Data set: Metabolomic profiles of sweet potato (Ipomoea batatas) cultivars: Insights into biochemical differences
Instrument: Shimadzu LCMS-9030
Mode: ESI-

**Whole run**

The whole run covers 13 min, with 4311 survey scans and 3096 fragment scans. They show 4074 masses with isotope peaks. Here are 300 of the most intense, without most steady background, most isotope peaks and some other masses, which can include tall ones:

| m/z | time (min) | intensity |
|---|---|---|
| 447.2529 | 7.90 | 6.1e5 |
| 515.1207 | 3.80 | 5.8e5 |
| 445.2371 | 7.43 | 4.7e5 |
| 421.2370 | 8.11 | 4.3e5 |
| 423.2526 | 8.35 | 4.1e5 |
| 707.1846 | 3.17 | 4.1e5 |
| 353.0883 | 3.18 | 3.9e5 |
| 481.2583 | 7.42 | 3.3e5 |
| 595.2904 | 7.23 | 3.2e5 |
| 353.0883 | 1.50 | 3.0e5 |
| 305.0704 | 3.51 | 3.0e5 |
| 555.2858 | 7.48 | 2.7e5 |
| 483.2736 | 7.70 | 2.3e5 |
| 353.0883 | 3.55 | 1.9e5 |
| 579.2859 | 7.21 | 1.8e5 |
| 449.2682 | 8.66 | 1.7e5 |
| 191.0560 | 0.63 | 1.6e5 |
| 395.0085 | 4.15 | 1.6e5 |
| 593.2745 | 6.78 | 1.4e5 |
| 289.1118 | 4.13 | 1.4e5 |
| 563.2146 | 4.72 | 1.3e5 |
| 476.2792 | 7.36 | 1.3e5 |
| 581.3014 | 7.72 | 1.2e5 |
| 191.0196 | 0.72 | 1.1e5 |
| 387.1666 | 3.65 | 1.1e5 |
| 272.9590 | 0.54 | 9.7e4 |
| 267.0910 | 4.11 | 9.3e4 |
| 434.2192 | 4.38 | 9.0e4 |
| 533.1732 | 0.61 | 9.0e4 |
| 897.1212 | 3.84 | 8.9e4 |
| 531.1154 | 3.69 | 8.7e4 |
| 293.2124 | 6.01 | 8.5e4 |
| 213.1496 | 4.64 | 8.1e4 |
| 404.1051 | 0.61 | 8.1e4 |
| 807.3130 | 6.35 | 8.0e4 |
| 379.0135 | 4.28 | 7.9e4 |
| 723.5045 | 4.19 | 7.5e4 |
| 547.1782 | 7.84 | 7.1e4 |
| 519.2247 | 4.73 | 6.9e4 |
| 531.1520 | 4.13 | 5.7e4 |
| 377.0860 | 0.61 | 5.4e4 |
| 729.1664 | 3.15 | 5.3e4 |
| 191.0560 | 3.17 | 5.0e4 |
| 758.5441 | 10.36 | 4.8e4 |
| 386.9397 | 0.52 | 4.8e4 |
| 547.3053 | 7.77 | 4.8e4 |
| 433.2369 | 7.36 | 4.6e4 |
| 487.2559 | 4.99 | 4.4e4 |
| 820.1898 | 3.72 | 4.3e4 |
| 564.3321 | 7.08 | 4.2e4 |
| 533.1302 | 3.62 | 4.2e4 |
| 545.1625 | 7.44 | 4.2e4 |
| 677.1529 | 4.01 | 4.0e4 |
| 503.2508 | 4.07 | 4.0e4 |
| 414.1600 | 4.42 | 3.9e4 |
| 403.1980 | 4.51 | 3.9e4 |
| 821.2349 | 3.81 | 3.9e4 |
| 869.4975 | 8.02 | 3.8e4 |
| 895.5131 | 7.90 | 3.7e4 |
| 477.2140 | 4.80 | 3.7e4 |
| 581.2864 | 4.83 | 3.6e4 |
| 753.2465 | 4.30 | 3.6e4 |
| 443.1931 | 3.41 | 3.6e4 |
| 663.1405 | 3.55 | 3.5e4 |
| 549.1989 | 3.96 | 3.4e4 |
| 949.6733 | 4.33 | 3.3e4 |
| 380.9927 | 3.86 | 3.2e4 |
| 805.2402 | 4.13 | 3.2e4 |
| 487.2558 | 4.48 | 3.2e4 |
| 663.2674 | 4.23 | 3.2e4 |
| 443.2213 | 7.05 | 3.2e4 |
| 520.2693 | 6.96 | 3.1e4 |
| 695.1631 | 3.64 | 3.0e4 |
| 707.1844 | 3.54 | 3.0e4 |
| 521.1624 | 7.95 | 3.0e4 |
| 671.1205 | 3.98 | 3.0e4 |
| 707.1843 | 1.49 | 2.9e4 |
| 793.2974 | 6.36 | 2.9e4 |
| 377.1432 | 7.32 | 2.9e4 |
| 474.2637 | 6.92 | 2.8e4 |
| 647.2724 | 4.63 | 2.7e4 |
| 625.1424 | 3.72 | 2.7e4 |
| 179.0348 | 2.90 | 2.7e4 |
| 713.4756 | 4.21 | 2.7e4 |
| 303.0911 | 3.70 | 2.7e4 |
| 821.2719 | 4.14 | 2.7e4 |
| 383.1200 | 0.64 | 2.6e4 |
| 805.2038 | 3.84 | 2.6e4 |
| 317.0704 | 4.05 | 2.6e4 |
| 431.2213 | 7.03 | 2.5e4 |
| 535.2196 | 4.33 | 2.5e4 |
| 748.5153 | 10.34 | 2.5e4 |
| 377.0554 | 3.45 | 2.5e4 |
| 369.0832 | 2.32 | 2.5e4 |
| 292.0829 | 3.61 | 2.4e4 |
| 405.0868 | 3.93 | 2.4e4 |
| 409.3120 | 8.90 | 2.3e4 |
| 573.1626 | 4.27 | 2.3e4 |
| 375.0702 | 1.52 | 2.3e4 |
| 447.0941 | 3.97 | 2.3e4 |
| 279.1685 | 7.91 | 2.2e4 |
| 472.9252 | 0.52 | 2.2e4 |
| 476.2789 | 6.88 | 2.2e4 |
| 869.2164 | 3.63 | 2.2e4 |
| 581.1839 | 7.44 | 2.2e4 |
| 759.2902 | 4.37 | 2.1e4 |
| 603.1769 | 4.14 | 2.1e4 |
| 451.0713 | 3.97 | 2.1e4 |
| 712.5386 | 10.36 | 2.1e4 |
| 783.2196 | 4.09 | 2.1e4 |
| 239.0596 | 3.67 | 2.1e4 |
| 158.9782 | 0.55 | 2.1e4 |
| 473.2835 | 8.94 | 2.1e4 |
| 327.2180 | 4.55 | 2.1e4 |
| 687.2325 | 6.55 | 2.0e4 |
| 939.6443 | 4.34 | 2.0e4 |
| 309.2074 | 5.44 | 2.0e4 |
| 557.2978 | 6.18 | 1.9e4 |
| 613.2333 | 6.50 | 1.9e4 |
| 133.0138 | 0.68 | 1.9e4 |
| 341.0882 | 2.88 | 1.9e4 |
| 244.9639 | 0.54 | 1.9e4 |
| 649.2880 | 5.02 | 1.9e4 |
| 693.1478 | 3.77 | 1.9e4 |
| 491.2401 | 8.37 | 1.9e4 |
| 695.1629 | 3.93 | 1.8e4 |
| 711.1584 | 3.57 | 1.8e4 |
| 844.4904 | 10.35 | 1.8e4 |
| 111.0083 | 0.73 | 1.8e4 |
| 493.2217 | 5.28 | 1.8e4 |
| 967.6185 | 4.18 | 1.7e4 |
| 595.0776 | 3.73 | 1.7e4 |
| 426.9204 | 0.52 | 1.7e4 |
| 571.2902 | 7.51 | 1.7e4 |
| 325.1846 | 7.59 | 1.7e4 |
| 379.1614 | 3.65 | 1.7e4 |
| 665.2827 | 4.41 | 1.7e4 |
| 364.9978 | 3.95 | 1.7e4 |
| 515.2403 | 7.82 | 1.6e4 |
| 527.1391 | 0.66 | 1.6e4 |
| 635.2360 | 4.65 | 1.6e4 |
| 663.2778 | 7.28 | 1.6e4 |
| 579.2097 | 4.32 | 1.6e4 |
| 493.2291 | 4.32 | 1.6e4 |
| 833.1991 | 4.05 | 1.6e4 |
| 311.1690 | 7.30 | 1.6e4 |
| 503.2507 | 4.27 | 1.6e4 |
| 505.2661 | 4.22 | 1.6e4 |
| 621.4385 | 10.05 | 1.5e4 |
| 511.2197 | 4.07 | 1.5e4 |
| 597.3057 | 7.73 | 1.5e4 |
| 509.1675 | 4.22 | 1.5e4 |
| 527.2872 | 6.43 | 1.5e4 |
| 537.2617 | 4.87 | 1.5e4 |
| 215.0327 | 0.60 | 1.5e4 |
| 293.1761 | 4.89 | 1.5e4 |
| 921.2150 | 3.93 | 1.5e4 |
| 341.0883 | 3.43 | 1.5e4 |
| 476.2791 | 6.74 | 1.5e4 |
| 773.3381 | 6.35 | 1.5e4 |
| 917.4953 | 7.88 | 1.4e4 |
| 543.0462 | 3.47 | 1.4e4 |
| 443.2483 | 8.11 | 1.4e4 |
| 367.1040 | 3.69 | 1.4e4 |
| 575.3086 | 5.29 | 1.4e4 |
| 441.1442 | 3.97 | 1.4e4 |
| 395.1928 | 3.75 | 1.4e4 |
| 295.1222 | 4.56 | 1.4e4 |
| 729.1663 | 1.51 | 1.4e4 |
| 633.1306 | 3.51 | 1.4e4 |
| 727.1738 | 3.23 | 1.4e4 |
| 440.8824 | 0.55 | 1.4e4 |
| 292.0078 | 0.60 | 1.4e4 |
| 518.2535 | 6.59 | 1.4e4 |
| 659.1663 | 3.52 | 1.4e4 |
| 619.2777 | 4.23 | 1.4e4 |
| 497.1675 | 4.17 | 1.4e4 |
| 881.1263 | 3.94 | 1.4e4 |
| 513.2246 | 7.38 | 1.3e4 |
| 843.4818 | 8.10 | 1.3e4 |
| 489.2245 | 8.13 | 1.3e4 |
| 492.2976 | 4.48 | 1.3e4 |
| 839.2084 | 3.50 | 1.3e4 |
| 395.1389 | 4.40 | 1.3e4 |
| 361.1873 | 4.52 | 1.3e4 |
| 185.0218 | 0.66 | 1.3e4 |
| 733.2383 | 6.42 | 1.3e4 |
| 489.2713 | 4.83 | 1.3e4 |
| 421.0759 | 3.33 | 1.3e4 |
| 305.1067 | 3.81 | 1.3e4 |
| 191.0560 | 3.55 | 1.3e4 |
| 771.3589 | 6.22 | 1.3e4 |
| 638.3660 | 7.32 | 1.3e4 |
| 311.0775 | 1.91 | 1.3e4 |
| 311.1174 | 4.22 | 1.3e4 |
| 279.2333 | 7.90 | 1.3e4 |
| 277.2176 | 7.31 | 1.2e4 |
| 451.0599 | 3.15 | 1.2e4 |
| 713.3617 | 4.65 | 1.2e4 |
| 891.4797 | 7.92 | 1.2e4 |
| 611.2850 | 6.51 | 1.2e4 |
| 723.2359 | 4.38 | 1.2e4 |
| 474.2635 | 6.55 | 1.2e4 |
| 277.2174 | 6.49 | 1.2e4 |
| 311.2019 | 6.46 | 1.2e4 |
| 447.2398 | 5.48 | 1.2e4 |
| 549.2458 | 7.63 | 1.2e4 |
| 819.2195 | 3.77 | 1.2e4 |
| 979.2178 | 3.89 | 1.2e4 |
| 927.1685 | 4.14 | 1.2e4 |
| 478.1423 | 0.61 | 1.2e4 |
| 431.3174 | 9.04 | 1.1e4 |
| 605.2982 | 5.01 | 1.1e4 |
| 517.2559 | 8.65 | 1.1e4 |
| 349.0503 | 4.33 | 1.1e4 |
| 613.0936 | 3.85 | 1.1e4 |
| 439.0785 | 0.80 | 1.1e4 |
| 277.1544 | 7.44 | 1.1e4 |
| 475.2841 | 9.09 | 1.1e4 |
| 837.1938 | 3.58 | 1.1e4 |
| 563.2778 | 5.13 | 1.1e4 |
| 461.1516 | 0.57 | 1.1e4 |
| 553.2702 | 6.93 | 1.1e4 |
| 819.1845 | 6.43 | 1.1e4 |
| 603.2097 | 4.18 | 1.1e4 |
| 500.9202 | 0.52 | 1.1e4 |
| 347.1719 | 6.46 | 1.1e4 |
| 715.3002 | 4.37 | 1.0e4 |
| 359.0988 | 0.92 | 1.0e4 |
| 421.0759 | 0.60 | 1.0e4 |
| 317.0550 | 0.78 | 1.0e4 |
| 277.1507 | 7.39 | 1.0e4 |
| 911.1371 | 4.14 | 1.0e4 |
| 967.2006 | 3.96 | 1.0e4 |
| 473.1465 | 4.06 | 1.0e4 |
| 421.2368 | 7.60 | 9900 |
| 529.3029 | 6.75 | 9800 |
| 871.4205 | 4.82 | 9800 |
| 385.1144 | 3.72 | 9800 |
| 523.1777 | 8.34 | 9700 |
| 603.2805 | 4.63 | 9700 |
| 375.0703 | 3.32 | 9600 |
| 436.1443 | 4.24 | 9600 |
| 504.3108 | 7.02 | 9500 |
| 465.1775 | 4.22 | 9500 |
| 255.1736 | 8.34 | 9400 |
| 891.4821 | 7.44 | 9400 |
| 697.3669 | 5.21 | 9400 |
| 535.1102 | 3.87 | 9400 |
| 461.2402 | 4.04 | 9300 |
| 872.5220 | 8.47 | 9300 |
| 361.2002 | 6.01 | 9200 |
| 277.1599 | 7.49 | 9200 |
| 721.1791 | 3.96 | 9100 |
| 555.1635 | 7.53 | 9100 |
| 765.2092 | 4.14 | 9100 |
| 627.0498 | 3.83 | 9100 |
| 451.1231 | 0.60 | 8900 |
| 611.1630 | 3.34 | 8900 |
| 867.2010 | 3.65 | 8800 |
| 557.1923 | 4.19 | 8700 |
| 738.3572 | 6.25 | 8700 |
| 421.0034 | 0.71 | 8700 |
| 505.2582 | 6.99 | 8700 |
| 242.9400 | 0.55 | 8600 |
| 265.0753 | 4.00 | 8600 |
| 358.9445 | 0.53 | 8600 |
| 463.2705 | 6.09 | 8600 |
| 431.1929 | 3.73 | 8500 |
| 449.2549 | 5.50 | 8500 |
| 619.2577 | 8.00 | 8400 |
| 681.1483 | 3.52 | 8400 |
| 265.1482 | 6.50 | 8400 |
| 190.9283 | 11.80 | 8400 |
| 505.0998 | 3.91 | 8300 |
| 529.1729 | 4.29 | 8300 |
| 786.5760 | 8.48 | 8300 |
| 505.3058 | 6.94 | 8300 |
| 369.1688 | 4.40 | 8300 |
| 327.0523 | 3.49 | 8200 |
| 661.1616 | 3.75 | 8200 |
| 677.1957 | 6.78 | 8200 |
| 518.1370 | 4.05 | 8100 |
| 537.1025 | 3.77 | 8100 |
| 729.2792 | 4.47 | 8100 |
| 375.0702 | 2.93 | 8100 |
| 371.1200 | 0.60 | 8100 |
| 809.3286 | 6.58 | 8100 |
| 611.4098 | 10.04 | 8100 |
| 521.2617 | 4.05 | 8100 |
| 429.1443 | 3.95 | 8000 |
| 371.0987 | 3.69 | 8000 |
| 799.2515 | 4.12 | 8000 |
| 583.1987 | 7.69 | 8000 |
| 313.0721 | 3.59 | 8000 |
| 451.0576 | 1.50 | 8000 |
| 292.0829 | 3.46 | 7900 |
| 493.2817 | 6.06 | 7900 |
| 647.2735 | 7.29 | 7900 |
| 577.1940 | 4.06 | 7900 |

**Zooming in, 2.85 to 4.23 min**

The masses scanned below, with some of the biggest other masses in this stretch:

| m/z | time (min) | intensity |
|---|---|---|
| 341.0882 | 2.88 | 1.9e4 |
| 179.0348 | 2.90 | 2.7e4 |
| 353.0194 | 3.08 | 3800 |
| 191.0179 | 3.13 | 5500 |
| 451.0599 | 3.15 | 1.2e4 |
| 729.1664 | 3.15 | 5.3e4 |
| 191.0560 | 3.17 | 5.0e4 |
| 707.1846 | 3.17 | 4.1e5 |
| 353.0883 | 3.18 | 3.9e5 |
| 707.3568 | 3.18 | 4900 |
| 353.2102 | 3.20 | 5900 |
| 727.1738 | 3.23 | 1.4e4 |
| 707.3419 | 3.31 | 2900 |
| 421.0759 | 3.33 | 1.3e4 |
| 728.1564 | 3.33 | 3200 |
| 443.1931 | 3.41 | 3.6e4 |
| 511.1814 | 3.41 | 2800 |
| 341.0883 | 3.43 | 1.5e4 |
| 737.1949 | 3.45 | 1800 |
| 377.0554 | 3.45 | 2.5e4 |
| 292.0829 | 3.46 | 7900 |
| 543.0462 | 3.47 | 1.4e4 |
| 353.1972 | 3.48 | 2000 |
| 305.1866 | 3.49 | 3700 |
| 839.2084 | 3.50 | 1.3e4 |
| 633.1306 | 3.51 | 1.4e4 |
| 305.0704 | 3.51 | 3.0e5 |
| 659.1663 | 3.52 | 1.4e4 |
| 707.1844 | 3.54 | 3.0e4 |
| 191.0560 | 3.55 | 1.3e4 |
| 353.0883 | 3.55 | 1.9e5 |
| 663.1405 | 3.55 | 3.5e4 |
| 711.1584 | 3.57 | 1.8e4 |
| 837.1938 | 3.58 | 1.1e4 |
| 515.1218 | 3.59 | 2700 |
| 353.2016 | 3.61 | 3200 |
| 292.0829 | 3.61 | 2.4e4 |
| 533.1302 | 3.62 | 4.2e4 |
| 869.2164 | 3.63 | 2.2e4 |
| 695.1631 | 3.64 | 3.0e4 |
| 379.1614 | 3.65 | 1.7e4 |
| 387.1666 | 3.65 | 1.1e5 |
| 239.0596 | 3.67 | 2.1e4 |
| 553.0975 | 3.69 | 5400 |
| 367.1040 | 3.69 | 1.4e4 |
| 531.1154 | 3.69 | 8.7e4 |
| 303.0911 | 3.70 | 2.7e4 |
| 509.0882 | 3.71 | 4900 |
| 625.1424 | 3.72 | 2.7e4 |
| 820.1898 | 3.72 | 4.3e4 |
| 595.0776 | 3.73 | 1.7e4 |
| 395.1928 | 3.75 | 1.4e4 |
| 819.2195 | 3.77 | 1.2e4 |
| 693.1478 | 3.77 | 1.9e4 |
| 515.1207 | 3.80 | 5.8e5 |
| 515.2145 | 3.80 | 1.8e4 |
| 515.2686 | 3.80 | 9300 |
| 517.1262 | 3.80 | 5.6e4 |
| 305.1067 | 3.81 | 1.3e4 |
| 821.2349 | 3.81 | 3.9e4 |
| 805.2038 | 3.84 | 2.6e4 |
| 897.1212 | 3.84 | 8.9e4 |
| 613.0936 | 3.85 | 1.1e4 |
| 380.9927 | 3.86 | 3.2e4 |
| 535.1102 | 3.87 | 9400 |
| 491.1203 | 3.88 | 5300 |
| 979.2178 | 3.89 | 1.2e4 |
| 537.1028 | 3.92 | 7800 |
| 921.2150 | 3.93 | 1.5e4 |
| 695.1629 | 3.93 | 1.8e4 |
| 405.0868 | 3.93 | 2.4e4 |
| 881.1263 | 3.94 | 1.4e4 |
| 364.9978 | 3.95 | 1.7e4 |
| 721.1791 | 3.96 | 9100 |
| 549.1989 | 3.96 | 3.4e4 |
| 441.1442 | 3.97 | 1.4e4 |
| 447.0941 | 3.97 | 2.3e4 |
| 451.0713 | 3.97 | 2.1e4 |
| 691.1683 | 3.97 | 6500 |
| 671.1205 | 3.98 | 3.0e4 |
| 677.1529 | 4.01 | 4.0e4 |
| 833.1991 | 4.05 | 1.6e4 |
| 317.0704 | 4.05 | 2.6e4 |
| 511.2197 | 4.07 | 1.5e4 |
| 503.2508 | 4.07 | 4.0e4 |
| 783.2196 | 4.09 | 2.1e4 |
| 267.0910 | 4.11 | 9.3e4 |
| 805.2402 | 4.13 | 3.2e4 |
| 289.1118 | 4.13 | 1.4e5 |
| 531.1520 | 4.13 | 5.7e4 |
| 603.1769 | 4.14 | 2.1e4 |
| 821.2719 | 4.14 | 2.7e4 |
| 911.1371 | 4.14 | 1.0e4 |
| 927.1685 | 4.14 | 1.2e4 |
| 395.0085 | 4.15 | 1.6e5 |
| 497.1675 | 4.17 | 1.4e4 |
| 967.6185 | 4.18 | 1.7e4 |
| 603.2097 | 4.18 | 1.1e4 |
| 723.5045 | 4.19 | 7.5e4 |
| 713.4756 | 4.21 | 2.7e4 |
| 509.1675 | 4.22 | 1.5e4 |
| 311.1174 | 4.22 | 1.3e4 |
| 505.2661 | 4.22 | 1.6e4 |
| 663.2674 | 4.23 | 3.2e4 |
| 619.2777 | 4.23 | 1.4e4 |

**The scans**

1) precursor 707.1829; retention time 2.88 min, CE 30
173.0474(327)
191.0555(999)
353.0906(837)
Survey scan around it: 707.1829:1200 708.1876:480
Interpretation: Ion formula C32H35O18-; adduct and structure open. A better scan would help confirm this.

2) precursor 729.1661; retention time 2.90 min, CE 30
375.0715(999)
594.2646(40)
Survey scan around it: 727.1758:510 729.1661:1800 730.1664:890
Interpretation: Tentative composition C32H34NaO18-. Another ion of the same compound would help confirm this. (p = 0.88).
Peaks: 375.0715 = C18H15O9-

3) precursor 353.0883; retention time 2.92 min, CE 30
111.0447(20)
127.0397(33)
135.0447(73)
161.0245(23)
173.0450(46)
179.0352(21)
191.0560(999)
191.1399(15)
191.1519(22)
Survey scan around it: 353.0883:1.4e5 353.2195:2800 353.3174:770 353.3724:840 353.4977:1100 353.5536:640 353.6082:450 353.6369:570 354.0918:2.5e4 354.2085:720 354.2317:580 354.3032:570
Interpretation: Level 2: Chlorogenic Acid | C16H18O9 | [M-H]- | O=C(C=Cc1ccc(O)c(O)c1)OC1CC(O)(C(=O)O)CC(O)C1O The isomer 1-Caffeoylquinic acid (O=C(C=Cc1ccc(O)c(O)c1)OC1(C(=O)O)CC(O)C(O)C(O)C1) fits about as well. Class: Organooxygen compounds.
Peaks: 111.0447 = C6H7O2- | 127.0397 = C6H7O3- | 135.0447 = C8H7O2- | 161.0245 = C9H5O3- | 173.0450 = C7H9O5- | 191.0560 = C7H11O6-

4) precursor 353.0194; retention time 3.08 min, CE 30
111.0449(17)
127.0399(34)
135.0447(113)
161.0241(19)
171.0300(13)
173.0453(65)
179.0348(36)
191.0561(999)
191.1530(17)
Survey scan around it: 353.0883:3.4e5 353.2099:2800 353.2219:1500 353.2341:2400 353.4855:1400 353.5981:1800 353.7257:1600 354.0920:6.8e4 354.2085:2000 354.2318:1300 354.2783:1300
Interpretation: Tentative formulas, best first: C11H15O9P2-, score 0.44; C11H13O11S-, score 0.16. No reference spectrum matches. The spectrum may be mixed.

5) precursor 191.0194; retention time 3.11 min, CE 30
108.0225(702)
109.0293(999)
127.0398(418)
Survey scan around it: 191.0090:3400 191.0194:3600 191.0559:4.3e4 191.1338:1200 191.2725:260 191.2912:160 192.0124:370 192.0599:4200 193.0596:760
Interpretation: Ion formula C6H7O7-; adduct and structure open. A better scan would help confirm this. The spectrum may be mixed.

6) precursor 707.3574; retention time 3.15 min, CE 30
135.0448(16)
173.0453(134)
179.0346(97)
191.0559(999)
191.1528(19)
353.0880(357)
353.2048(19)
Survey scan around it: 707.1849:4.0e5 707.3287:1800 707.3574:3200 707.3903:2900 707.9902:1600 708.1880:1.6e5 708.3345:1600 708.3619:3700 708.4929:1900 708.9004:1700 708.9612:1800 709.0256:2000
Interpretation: Formula: undetermined. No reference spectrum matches. The spectrum may be mixed.

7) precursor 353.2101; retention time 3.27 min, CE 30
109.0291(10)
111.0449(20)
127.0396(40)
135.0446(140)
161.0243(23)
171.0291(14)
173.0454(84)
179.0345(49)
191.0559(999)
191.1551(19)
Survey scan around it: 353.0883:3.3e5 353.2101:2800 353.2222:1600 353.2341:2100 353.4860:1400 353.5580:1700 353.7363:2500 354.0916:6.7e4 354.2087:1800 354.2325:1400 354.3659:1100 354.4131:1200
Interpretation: Tentative formulas, best first: C16H34O6P-, score 0.85. The first would be C16H35O6P as [M-H]-. Under C16H34O6P-: peaks explained: 135.0446 C8H7O2-, 127.0396 C6H7O3-. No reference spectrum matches. The spectrum may be mixed.

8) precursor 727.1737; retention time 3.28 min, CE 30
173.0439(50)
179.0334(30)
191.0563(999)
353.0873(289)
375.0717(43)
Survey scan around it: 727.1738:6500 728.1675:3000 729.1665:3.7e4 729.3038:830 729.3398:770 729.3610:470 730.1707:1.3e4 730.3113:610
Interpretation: Tentative composition C31H35O20-. Another ion of the same compound would help confirm this. (p = 0.63).
Peaks: 191.0563 = C7H11O6- | 353.0873 = C16H17O9- | 375.0717 = C18H15O9-

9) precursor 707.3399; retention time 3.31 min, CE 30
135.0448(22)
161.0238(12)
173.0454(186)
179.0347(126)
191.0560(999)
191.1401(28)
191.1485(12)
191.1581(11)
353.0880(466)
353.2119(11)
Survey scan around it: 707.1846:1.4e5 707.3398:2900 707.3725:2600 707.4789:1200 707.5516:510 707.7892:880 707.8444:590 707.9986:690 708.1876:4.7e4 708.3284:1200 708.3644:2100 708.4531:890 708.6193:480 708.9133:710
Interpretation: Tentative formulas, best first: C35H51N2O13-, score 0.21. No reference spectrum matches. The spectrum may be mixed.

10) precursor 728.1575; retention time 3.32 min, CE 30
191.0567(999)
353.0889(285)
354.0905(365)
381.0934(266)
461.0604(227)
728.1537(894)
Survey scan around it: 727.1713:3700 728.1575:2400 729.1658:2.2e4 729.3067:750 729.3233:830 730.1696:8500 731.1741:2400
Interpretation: Formula: undetermined. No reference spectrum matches.

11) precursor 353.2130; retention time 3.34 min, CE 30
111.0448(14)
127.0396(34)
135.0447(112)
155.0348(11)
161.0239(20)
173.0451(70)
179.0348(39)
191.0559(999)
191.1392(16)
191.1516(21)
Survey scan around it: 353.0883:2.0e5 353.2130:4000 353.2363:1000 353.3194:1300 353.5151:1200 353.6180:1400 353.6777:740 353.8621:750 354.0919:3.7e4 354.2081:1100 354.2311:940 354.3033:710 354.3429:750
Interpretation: Tentative composition C23H29O3-. Another ion of the same compound would help confirm this. Much of the strong signal is not assigned to this ion. The spectrum may be mixed.

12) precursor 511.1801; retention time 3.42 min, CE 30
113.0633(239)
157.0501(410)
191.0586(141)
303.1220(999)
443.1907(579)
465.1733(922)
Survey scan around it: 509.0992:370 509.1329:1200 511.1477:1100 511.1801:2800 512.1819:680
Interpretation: Mass differences fit CH2O2 to 465.1733. Tentative formulas, best first: C20H35N2O9S2-, score 0.09. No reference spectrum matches.

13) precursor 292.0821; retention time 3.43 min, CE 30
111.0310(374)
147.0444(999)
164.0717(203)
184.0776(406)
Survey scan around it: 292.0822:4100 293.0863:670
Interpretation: Likely formula C14H15NO6 ([M-H]-, ion C14H14NO6-). (p = 0.73). Class: Carboxylic acids and derivatives.
Ranked candidates for C14H15NO6 [M-H]-: O=C(CCC(=O)C(=O)O)NC(Cc1ccccc1)C(=O)O (in silico), p=9% | O=C(O)CCC(=O)C(=O)NC(Cc1ccccc1)C(=O)O (in silico), p=7% | none of these, p=84%
Peaks: 147.0444 = C9H7O2- | 164.0717 = C9H10NO2-

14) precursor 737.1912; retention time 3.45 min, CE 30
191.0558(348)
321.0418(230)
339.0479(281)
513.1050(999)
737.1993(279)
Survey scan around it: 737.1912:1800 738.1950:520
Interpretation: Likely formula C33H38O19 ([M-H]-, ion C33H37O19-). (p = 0.84).
Peaks: 191.0558 = C7H11O6- | 513.1050 = C25H21O12- | 737.1993 = precursor

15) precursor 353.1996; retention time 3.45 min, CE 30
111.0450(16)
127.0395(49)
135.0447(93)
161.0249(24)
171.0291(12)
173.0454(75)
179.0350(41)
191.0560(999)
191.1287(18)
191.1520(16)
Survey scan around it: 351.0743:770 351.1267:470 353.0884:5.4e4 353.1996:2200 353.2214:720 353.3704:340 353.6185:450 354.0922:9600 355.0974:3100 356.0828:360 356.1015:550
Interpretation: Tentative formulas, best first: C16H33O6S-, score 0.11. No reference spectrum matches. The spectrum may be mixed.

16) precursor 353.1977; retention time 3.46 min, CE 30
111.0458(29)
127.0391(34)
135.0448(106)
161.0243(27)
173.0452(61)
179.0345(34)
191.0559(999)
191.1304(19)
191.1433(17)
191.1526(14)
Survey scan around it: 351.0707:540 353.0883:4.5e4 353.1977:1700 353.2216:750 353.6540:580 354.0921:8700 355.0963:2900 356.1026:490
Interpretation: Tentative formulas, best first: C19H29O6-, score 0.90. The first would be C19H30O6 as [M-H]-. Under C19H29O6-: assigned ions: 191.0559 C7H11O6-, 173.0452 C7H9O5-, 135.0448 C8H7O2-. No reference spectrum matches. The spectrum may be mixed.

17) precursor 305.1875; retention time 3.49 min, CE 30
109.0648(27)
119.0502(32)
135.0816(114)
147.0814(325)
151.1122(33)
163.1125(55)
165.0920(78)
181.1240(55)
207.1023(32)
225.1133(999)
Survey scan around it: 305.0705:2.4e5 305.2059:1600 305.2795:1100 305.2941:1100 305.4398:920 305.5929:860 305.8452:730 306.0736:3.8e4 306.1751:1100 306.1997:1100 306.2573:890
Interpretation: Fragments with one fitting formula: 163.1125 C11H15O-, 135.0816 C9H11O-. Formula: undetermined. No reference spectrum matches. The spectrum may be mixed.

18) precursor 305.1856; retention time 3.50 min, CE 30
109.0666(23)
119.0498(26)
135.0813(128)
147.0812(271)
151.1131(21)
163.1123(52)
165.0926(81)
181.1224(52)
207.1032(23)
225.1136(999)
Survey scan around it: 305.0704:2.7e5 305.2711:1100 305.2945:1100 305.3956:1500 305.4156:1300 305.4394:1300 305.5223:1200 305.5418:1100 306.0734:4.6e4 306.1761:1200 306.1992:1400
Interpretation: Fragments with one fitting formula: 165.0926 C10H13O2-, 135.0813 C9H11O-. Formula: undetermined. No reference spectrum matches. The spectrum may be mixed.

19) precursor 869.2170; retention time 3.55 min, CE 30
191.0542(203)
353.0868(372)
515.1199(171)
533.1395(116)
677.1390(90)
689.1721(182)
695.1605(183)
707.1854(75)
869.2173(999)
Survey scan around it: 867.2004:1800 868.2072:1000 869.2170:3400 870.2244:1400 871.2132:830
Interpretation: Likely formula C41H42O21 ([M-H]-, ion C41H41O21-). (p = 0.79).
Peaks: 353.0868 = C16H17O9- | 515.1199 = C25H23O12- | 689.1721 = C32H33O17- | 695.1605 = C34H31O16- | 707.1854 = C32H35O18- | 869.2173 = precursor

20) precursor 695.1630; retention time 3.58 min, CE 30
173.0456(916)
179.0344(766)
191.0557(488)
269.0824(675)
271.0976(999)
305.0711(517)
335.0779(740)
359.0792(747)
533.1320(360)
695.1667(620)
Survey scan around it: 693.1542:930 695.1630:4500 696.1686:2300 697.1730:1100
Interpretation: Elutes with scan 19, which has this ion among its fragments, so it may be a piece broken off in the ion source. Without that clue: Tentative formulas, best first: C22H35N2O23-, score 0.14. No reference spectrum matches.

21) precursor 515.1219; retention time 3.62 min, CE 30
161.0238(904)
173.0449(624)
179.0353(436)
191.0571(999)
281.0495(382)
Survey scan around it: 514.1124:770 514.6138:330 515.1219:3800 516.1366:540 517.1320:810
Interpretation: Ion formula C25H23O12-; adduct and structure open. (p = 1.00).
Peaks: 161.0238 = C9H5O3- | 173.0449 = C7H9O5- | 179.0353 = C9H7O4-

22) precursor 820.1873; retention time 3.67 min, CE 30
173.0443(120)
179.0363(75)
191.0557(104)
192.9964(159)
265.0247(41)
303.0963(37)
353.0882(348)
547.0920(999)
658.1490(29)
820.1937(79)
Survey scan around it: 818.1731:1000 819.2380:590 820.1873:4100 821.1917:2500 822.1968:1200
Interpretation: Tentative composition C35H38N3O18S-. (p = 0.61).
Peaks: 173.0443 = C5H7N3O4-• | 191.0557 = C7H11O6- | 192.9964 = C9H5O3S- | 820.1937 = precursor

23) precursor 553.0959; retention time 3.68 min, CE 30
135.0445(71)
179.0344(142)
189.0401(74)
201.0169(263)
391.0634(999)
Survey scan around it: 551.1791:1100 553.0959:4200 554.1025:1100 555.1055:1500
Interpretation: Likely formula C25H24O13 ([M+Na-2H]-, ion C25H22NaO13-). Another ion of the same compound would help confirm this. (p = 0.93).
Peaks: 135.0445 = C8H7O2- | 179.0344 = C9H7O4- | 189.0401 = C7H9O6- | 201.0169 = C9H6NaO4- | 391.0634 = C16H16NaO10-

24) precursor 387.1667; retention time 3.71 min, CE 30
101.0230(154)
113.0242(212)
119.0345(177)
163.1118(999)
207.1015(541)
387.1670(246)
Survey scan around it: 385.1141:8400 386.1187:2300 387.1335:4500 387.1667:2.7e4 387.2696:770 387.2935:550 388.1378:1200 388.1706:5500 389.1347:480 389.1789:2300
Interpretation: Likely formula C18H28O9 ([M-H]-, ion C18H27O9-). (p = 1.00). Class: Fatty Acyls.
Ranked candidates for C18H28O9 [M-H]-: 12:4+3O fatty acyl hexoside, O=C(O)CC1CCC(=O)C1CC=CCCOC1OC(CO)C(O)C(O)C1O, p=7% | beta-Glucopyranosyl-11-hydroxyjasmonic acid, CC(C=CCC1C(=O)CCC1CC(=O)O)OC1OC(CO)C(O)C(O)C1O, p=5% | CC=CC(CC1C(=O)CCC1CC(=O)O)OC1OC(CO)C(O)C(O)C1O, p=4% | none of these, p=84%
Peaks: 113.0242 = C5H5O3- | 119.0345 = C4H7O4- | 163.1118 = C11H15O- | 207.1015 = C12H15O3- | 387.1670 = precursor

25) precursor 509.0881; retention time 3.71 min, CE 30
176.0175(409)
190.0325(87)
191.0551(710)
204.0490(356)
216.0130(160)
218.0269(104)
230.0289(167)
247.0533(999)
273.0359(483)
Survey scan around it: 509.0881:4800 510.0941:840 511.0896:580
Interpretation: Tentative formulas, best first: C21H21N2O11S-, score 0.87. The first would be C21H22N2O11S as [M-H]-. Under C21H21N2O11S-: fragment formulas: 273.0359 C9H9N2O8-, 247.0533 C12H11N2O2S-, 230.0289 C12H8NO2S-, 218.0269 C11H8NO2S-, 216.0130 C11H6NO2S-, 204.0490 C11H10NOS-, 191.0551 C7H11O6-, 190.0325 C10H8NOS-, 176.0175 C9H6NOS-. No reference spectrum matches.

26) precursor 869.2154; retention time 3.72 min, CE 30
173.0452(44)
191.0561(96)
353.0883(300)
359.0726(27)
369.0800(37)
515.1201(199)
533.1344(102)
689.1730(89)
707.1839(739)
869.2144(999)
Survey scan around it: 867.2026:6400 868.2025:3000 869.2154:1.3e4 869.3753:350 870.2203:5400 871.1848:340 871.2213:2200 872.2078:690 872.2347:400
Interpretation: Ion formula C41H41O21-; adduct and structure open. (p = 0.91).
Peaks: 173.0452 = C7H9O5- | 191.0561 = C7H11O6- | 353.0883 = C16H17O9- | 515.1201 = C25H23O12- | 533.1344 = C18H29O18- | 689.1730 = C32H33O17- | 707.1839 = C32H35O18- | 869.2144 = precursor

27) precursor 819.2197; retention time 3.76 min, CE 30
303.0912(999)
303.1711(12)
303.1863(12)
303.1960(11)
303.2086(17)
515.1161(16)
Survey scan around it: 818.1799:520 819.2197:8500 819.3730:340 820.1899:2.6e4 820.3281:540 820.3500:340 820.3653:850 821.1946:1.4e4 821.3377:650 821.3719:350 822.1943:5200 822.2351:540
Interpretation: Tentative composition C34H43O23-. A better scan would help confirm this.

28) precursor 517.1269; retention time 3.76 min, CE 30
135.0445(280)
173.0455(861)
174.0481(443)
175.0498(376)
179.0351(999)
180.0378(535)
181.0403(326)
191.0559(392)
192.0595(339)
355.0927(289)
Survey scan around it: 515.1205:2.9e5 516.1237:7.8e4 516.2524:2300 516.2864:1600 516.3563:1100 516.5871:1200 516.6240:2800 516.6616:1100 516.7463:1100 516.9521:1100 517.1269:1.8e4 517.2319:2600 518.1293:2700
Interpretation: Likely Isochlorogenic acid A, O=C(C=Cc1ccc(O)c(O)c1)OC1CC(O)(C(=O)O)CC(OC(=O)C=Cc2ccc(O)c(O)c2)C1O or a close isomer (C25H24O12, [M-H]-). What was isolated is the M+2 isotope of that ion. (p = 0.84)

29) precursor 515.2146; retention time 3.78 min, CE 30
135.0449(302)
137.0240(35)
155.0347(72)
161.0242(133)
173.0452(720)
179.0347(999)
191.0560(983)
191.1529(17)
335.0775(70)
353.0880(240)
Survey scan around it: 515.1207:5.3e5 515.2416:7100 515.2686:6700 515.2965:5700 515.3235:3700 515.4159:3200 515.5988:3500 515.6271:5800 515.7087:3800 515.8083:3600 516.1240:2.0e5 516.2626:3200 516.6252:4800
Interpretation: Tentative formulas, best first: C24H35O12-, score 0.93. The first would be C24H36O12 as [M-H]-. Under C24H35O12-: fragment formulas: 353.0880 C16H17O9-, 191.0560 C7H11O6-, 179.0347 C9H7O4-, 173.0452 C7H9O5-, 161.0242 C9H5O3-, 155.0347 C7H7O4-, 135.0449 C8H7O2-. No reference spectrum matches. The spectrum may be mixed.

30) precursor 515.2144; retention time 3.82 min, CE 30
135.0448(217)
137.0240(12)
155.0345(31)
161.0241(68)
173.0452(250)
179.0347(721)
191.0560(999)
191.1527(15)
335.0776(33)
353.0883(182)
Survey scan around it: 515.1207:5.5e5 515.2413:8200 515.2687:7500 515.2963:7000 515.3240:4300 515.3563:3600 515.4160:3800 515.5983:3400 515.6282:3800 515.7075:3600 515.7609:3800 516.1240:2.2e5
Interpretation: Tentative formulas, best first: C24H35O12-, score 0.94. The first would be C24H36O12 as [M-H]-. Under C24H35O12-: assigned product ions: 353.0883 C16H17O9-, 191.0560 C7H11O6-, 179.0347 C9H7O4-, 173.0452 C7H9O5-, 161.0241 C9H5O3-, 135.0448 C8H7O2-. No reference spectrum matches. The spectrum may be mixed.

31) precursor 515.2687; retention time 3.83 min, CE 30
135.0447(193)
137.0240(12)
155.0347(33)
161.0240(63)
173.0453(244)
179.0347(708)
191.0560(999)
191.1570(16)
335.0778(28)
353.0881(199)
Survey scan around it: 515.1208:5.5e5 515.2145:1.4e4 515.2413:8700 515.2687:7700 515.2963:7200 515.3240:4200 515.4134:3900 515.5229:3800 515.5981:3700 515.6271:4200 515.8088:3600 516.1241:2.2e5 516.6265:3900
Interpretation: Likely multiply charged ion. Another ion of the same compound would help confirm this. (p = 0.90) The spectrum may be mixed.

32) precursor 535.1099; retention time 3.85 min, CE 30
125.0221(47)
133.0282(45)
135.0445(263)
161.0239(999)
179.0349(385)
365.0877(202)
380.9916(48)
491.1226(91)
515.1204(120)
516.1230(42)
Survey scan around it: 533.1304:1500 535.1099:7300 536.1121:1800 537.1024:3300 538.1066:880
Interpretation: Likely formula C24H24O14 ([M-H]-, ion C24H23O14-). (p = 0.96). Class: Cinnamic acids and derivatives.
Peaks: 135.0445 = C8H7O2- | 161.0239 = C9H5O3- | 179.0349 = C9H7O4- | 365.0877 = C17H17O9-

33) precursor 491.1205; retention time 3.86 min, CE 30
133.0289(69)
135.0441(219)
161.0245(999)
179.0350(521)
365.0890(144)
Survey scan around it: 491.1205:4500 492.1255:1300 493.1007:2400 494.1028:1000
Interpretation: Likely formula C23H24O12 ([M-H]-, ion C23H23O12-). (p = 0.99). Class: Cinnamic acids and derivatives.
Peaks: 133.0289 = C8H5O2- | 135.0441 = C8H7O2- | 161.0245 = C9H5O3- | 179.0350 = C9H7O4- | 365.0890 = C17H17O9-

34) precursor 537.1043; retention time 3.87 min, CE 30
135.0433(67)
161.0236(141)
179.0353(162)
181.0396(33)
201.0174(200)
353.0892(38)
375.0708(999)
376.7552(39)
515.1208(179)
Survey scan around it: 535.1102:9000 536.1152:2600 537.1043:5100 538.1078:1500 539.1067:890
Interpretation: [M+Na-2H]- of C25H24O12, probably 3,4-di-O-caffeoylquinic acid, O=C(C=Cc1ccc(O)c(O)c1)OC1CC(O)(C(=O)O)CC(O)C1OC(=O)C=Cc1ccc(O)c(O)c1. (p = 0.73). Class: Organooxygen compounds. Another ion of the same compound would help confirm this.
Peaks: 135.0433 = C6H8NaO2- | 161.0236 = C9H5O3- (*C(=O)C=Cc1ccc(O)c(O)c1) | 179.0353 = C9H7O4- caffeate | 201.0174 = C9H6NaO4-

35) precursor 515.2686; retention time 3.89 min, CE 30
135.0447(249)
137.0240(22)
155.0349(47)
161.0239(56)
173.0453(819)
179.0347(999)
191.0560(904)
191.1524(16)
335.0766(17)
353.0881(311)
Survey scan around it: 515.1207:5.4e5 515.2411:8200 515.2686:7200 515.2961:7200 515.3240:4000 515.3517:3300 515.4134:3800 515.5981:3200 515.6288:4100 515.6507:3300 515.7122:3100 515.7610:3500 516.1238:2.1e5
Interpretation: Likely multiply charged ion. Another ion of the same compound would help confirm this. (p = 0.90) The spectrum may be mixed.

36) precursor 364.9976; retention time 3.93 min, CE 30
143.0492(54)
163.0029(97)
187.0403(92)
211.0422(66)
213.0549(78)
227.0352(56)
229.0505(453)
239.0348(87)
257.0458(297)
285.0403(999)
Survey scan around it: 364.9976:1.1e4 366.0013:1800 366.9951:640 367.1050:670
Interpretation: Likely formula C15H10O9S ([M-H]-, ion C15H9O9S-). (p = 0.99). Class: Flavonoids.
Ranked candidates for C15H10O9S [M-H]-: Kaempferol 3-O-sulfate, O=c1c(OS(=O)(=O)O)c(-c2ccc(O)cc2)oc2cc(O)cc(O)c12, p=18% | O=c1c(O)c(-c2ccc(O)cc2)oc2cc(O)cc(OS(=O)(=O)O)c12 (in silico), p=3% | none of these, p=79%
Peaks: 187.0403 = C11H7O3- | 213.0549 = C13H9O3- | 227.0352 = C13H7O4- | 229.0505 = C13H9O4- | 257.0458 = C14H9O5- | 285.0403 = C15H9O6- loss of SO3

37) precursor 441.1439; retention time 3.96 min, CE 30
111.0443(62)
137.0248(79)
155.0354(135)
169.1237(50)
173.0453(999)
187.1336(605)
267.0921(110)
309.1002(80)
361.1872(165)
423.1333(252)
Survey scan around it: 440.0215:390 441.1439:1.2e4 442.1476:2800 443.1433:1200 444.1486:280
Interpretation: Likely formula C17H30O11S ([M-H]-, ion C17H29O11S-). (p = 0.90). Class: Organooxygen compounds.
Peaks: 111.0443 = C6H7O2- | 137.0248 = C7H5O3- | 155.0354 = C7H7O4- | 169.1237 = C10H17O2- | 173.0453 = C7H9O5- | 187.1336 = C10H19O3- | 309.1002 = C12H21O7S- | 361.1872 = C17H29O8- loss of SO3 | 423.1333 = C17H27O10S- loss of H2O

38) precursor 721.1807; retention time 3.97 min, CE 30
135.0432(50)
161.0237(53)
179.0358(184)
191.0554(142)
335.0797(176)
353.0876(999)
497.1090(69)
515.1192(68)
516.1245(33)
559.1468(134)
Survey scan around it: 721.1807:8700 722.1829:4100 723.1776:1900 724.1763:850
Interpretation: Likely formula C36H34O16 ([M-H]-, ion C36H33O16-). (p = 0.92). Class: Organooxygen compounds.
Peaks: 161.0237 = C9H5O3- | 191.0554 = C7H11O6- | 353.0876 = C16H17O9- | 497.1090 = C25H21O11- | 515.1192 = C25H23O12- | 559.1468 = C27H27O13-

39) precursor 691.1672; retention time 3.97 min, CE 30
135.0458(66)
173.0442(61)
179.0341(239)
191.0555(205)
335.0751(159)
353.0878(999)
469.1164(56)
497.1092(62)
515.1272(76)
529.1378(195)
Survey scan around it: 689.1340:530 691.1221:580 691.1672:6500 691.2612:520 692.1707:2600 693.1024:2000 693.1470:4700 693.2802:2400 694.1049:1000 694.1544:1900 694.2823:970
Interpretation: Likely formula C35H32O15 ([M-H]-, ion C35H31O15-). (p = 0.99). Class: Organooxygen compounds.
Ranked candidates for C35H32O15 [M-H]-: COc1cc(C=CC(=O)OC2C(OC(=O)C=Cc3ccc(O)c(O)c3)CC(O)(C(=O)O)CC2OC(=O)C=Cc2ccc(O)c(O)c2)ccc1O, p=21% | COC(=O)C1(O)CC(OC(=O)C=Cc2ccc(O)c(O)c2)C(OC(=O)C=Cc2ccc(O)c(O)c2)C(OC(=O)C=Cc2ccc(O)c(O)c2)C1, p=6% | COc1cc(C=CC(=O)OC2CC(O)(C(=O)O)CC(OC(=O)C=Cc3ccc(O)c(O)c3)C2OC(=O)C=Cc2ccc(O)c(O)c2)ccc1O (in silico), p=6% | none of these, p=67%
Peaks: 135.0458 = C8H7O2- | 179.0341 = C9H7O4- | 191.0555 = C7H11O6- | 353.0878 = C16H17O9- | 497.1092 = C25H21O11-

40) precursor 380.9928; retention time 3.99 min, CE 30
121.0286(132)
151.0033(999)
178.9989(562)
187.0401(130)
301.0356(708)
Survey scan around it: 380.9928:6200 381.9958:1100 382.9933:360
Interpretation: [M-H]- of C15H10O10S; a weak lead is quercetin 3'-sulfate, O=c1c(O)c(-c2ccc(O)c(OS(=O)(=O)O)c2)oc2cc(O)cc(O)c12 or something close to it. (p = 0.52). Class: Flavonoids.
Peaks: 121.0286 = C7H5O2- | 187.0401 = C11H7O3- | 301.0356 = C15H9O7- loss of SO3

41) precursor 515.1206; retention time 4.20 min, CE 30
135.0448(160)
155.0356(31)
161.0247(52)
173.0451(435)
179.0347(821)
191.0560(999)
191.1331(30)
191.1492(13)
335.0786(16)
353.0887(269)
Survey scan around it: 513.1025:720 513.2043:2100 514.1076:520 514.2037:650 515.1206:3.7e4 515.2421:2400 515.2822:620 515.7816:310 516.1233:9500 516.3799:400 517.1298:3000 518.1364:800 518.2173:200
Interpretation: [M-H]- of C25H24O12, probably 3,4-di-O-caffeoylquinic acid, O=C(C=Cc1ccc(O)c(O)c1)OC1CC(O)(C(=O)O)CC(O)C1OC(=O)C=Cc1ccc(O)c(O)c1. (p = 0.70). Class: Organooxygen compounds.
Ranked candidates for C25H24O12 [M-H]-: 3,4-di-O-caffeoylquinic acid, O=C(C=Cc1ccc(O)c(O)c1)OC1CC(O)(C(=O)O)CC(O)C1OC(=O)C=Cc1ccc(O)c(O)c1, p=70% | Isochlorogenic acid A, O=C(C=Cc1ccc(O)c(O)c1)OC1CC(O)(C(=O)O)CC(OC(=O)C=Cc2ccc(O)c(O)c2)C1O, p=5% | none of these, p=25%
Peaks: 135.0448 = C8H7O2- (*C=Cc1ccc(O)c(O)c1) | 161.0247 = C9H5O3- (*C(=O)C=Cc1ccc(O)c(O)c1) | 173.0451 = C7H9O5- | 179.0347 = C9H7O4- caffeate | 191.0560 = C7H11O6- quinate | 353.0887 = C16H17O9-

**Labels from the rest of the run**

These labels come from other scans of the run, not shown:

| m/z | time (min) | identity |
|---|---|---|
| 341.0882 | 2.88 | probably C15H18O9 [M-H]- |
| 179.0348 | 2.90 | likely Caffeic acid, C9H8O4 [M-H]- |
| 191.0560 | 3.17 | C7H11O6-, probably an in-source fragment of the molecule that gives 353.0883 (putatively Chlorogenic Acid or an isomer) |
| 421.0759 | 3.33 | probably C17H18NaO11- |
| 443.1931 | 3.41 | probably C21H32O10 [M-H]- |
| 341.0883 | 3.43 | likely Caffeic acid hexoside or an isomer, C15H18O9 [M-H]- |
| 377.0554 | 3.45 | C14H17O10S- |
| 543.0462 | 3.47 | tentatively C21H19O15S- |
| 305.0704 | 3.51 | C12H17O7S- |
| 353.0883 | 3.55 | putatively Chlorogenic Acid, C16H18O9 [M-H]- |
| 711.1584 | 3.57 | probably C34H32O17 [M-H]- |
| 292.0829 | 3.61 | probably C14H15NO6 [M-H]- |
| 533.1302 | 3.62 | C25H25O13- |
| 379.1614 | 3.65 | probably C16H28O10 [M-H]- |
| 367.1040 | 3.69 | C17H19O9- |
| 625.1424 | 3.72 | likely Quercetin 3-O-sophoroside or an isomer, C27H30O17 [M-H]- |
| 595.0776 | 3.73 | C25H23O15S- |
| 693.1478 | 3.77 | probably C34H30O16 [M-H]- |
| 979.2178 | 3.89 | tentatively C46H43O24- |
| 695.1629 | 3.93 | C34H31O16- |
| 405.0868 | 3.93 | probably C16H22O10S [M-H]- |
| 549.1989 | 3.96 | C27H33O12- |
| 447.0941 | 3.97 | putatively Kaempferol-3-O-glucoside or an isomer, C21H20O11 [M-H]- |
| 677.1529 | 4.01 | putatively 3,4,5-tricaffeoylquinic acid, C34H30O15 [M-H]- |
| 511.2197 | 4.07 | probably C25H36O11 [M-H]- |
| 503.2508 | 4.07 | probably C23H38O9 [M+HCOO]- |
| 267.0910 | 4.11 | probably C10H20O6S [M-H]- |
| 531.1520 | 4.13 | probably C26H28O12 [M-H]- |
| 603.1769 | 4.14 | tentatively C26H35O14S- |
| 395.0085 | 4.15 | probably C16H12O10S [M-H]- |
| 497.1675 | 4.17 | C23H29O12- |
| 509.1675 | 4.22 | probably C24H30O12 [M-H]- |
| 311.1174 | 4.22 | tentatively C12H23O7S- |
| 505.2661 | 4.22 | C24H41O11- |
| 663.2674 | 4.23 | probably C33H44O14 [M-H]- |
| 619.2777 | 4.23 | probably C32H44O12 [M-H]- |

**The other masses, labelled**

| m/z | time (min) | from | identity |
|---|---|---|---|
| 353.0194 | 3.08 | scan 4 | no label |
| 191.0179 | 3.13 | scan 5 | probably C6H7O7- (the spectrum may be mixed) |
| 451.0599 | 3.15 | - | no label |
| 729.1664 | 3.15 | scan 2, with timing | probably [2M+Na-2H]- of the molecule that gives 353.0883 (putatively Chlorogenic Acid or an isomer) |
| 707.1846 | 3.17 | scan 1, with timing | probably [2M-H]- of the molecule that gives 353.0883 (putatively Chlorogenic Acid or an isomer) |
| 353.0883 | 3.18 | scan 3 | putatively Chlorogenic Acid or an isomer, C16H18O9 [M-H]- |
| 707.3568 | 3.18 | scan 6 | no label |
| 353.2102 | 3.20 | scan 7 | no label |
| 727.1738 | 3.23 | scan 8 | tentatively C31H35O20- |
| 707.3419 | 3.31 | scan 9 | no label |
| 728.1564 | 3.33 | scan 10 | no label |
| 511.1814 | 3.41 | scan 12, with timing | probably [M-H+HCOONa]- of the molecule that gives 443.1931 (C21H32O10) |
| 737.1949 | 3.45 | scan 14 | probably C33H38O19 [M-H]- |
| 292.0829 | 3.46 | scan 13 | probably C14H15NO6 [M-H]- |
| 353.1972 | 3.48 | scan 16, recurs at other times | no label (perhaps background, or a peak's tail) |
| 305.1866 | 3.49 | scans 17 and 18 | no label |
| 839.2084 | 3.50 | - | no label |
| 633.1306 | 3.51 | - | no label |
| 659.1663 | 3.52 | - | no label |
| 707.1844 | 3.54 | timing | probably [2M-H]- of the molecule that gives 353.0883 (putatively Chlorogenic Acid) |
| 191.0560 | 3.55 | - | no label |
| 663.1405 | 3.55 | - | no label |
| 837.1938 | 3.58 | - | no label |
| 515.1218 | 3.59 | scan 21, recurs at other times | C25H23O12- (perhaps background, or a peak's tail) |
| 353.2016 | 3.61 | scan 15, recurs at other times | no label (perhaps background, or a peak's tail) |
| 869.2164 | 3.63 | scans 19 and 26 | probably C41H42O21 [M-H]- |
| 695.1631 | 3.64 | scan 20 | no label |
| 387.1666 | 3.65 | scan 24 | probably C18H28O9 [M-H]- |
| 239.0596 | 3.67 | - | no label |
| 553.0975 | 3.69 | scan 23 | probably C25H24O13 [M+Na-2H]- |
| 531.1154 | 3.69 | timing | probably [M-H]- of the molecule that gives 553.0975 (C25H24O13) |
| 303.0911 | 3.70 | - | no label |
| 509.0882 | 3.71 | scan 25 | no label |
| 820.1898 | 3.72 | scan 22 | tentatively C35H38N3O18S- |
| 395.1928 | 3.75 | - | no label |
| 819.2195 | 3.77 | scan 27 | tentatively C34H43O23- |
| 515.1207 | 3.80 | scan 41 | likely 3,4-di-O-caffeoylquinic acid, C25H24O12 [M-H]- |
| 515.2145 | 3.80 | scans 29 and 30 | no label |
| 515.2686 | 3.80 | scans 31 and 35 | probably a multiply charged ion |
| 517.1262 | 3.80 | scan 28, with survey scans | probably an isotope peak of 515.1207 |
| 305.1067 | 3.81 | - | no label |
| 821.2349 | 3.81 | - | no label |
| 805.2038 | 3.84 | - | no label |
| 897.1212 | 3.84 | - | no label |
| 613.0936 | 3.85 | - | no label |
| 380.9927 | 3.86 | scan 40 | tentatively quercetin 3'-sulfate or an isomer, C15H10O10S [M-H]- |
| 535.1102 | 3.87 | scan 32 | probably C24H24O14 [M-H]- |
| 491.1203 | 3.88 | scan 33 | probably C23H24O12 [M-H]- |
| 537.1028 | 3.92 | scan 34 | likely 3,4-di-O-caffeoylquinic acid, C25H24O12 [M+Na-2H]- |
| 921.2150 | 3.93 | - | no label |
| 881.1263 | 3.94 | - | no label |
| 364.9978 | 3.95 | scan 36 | probably C15H10O9S [M-H]- |
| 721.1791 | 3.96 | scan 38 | probably C36H34O16 [M-H]- |
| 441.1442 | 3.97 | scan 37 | probably C17H30O11S [M-H]- |
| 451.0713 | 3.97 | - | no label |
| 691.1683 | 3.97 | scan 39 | probably C35H32O15 [M-H]- |
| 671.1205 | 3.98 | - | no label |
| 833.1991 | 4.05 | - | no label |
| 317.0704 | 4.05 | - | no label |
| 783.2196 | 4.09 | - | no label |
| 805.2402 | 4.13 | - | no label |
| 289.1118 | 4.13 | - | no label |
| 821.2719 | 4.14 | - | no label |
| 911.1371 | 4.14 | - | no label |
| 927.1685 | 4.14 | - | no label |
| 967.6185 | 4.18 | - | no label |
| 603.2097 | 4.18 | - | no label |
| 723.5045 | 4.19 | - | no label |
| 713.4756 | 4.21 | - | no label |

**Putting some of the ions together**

- At 3.18 min, 4 masses probably come from one molecule, putatively Chlorogenic Acid or an isomer (C16H18O9): 353.0883 [M-H]-, 707.1846 [2M-H]-, 729.1664 [2M+Na-2H]- and 191.0560 fragment.
- At 3.41 min, 2 masses probably come from one molecule, C21H32O10: 443.1931 [M-H]- and 511.1814 [M-H+HCOONa]-.
- At 3.55 min, 2 masses probably come from one molecule, putatively Chlorogenic Acid (C16H18O9): 353.0883 [M-H]- and 707.1844 [2M-H]-.
- At 3.69 min, 2 masses probably come from one molecule, C25H24O13: 553.0975 [M+Na-2H]- and 531.1154 [M-H]-.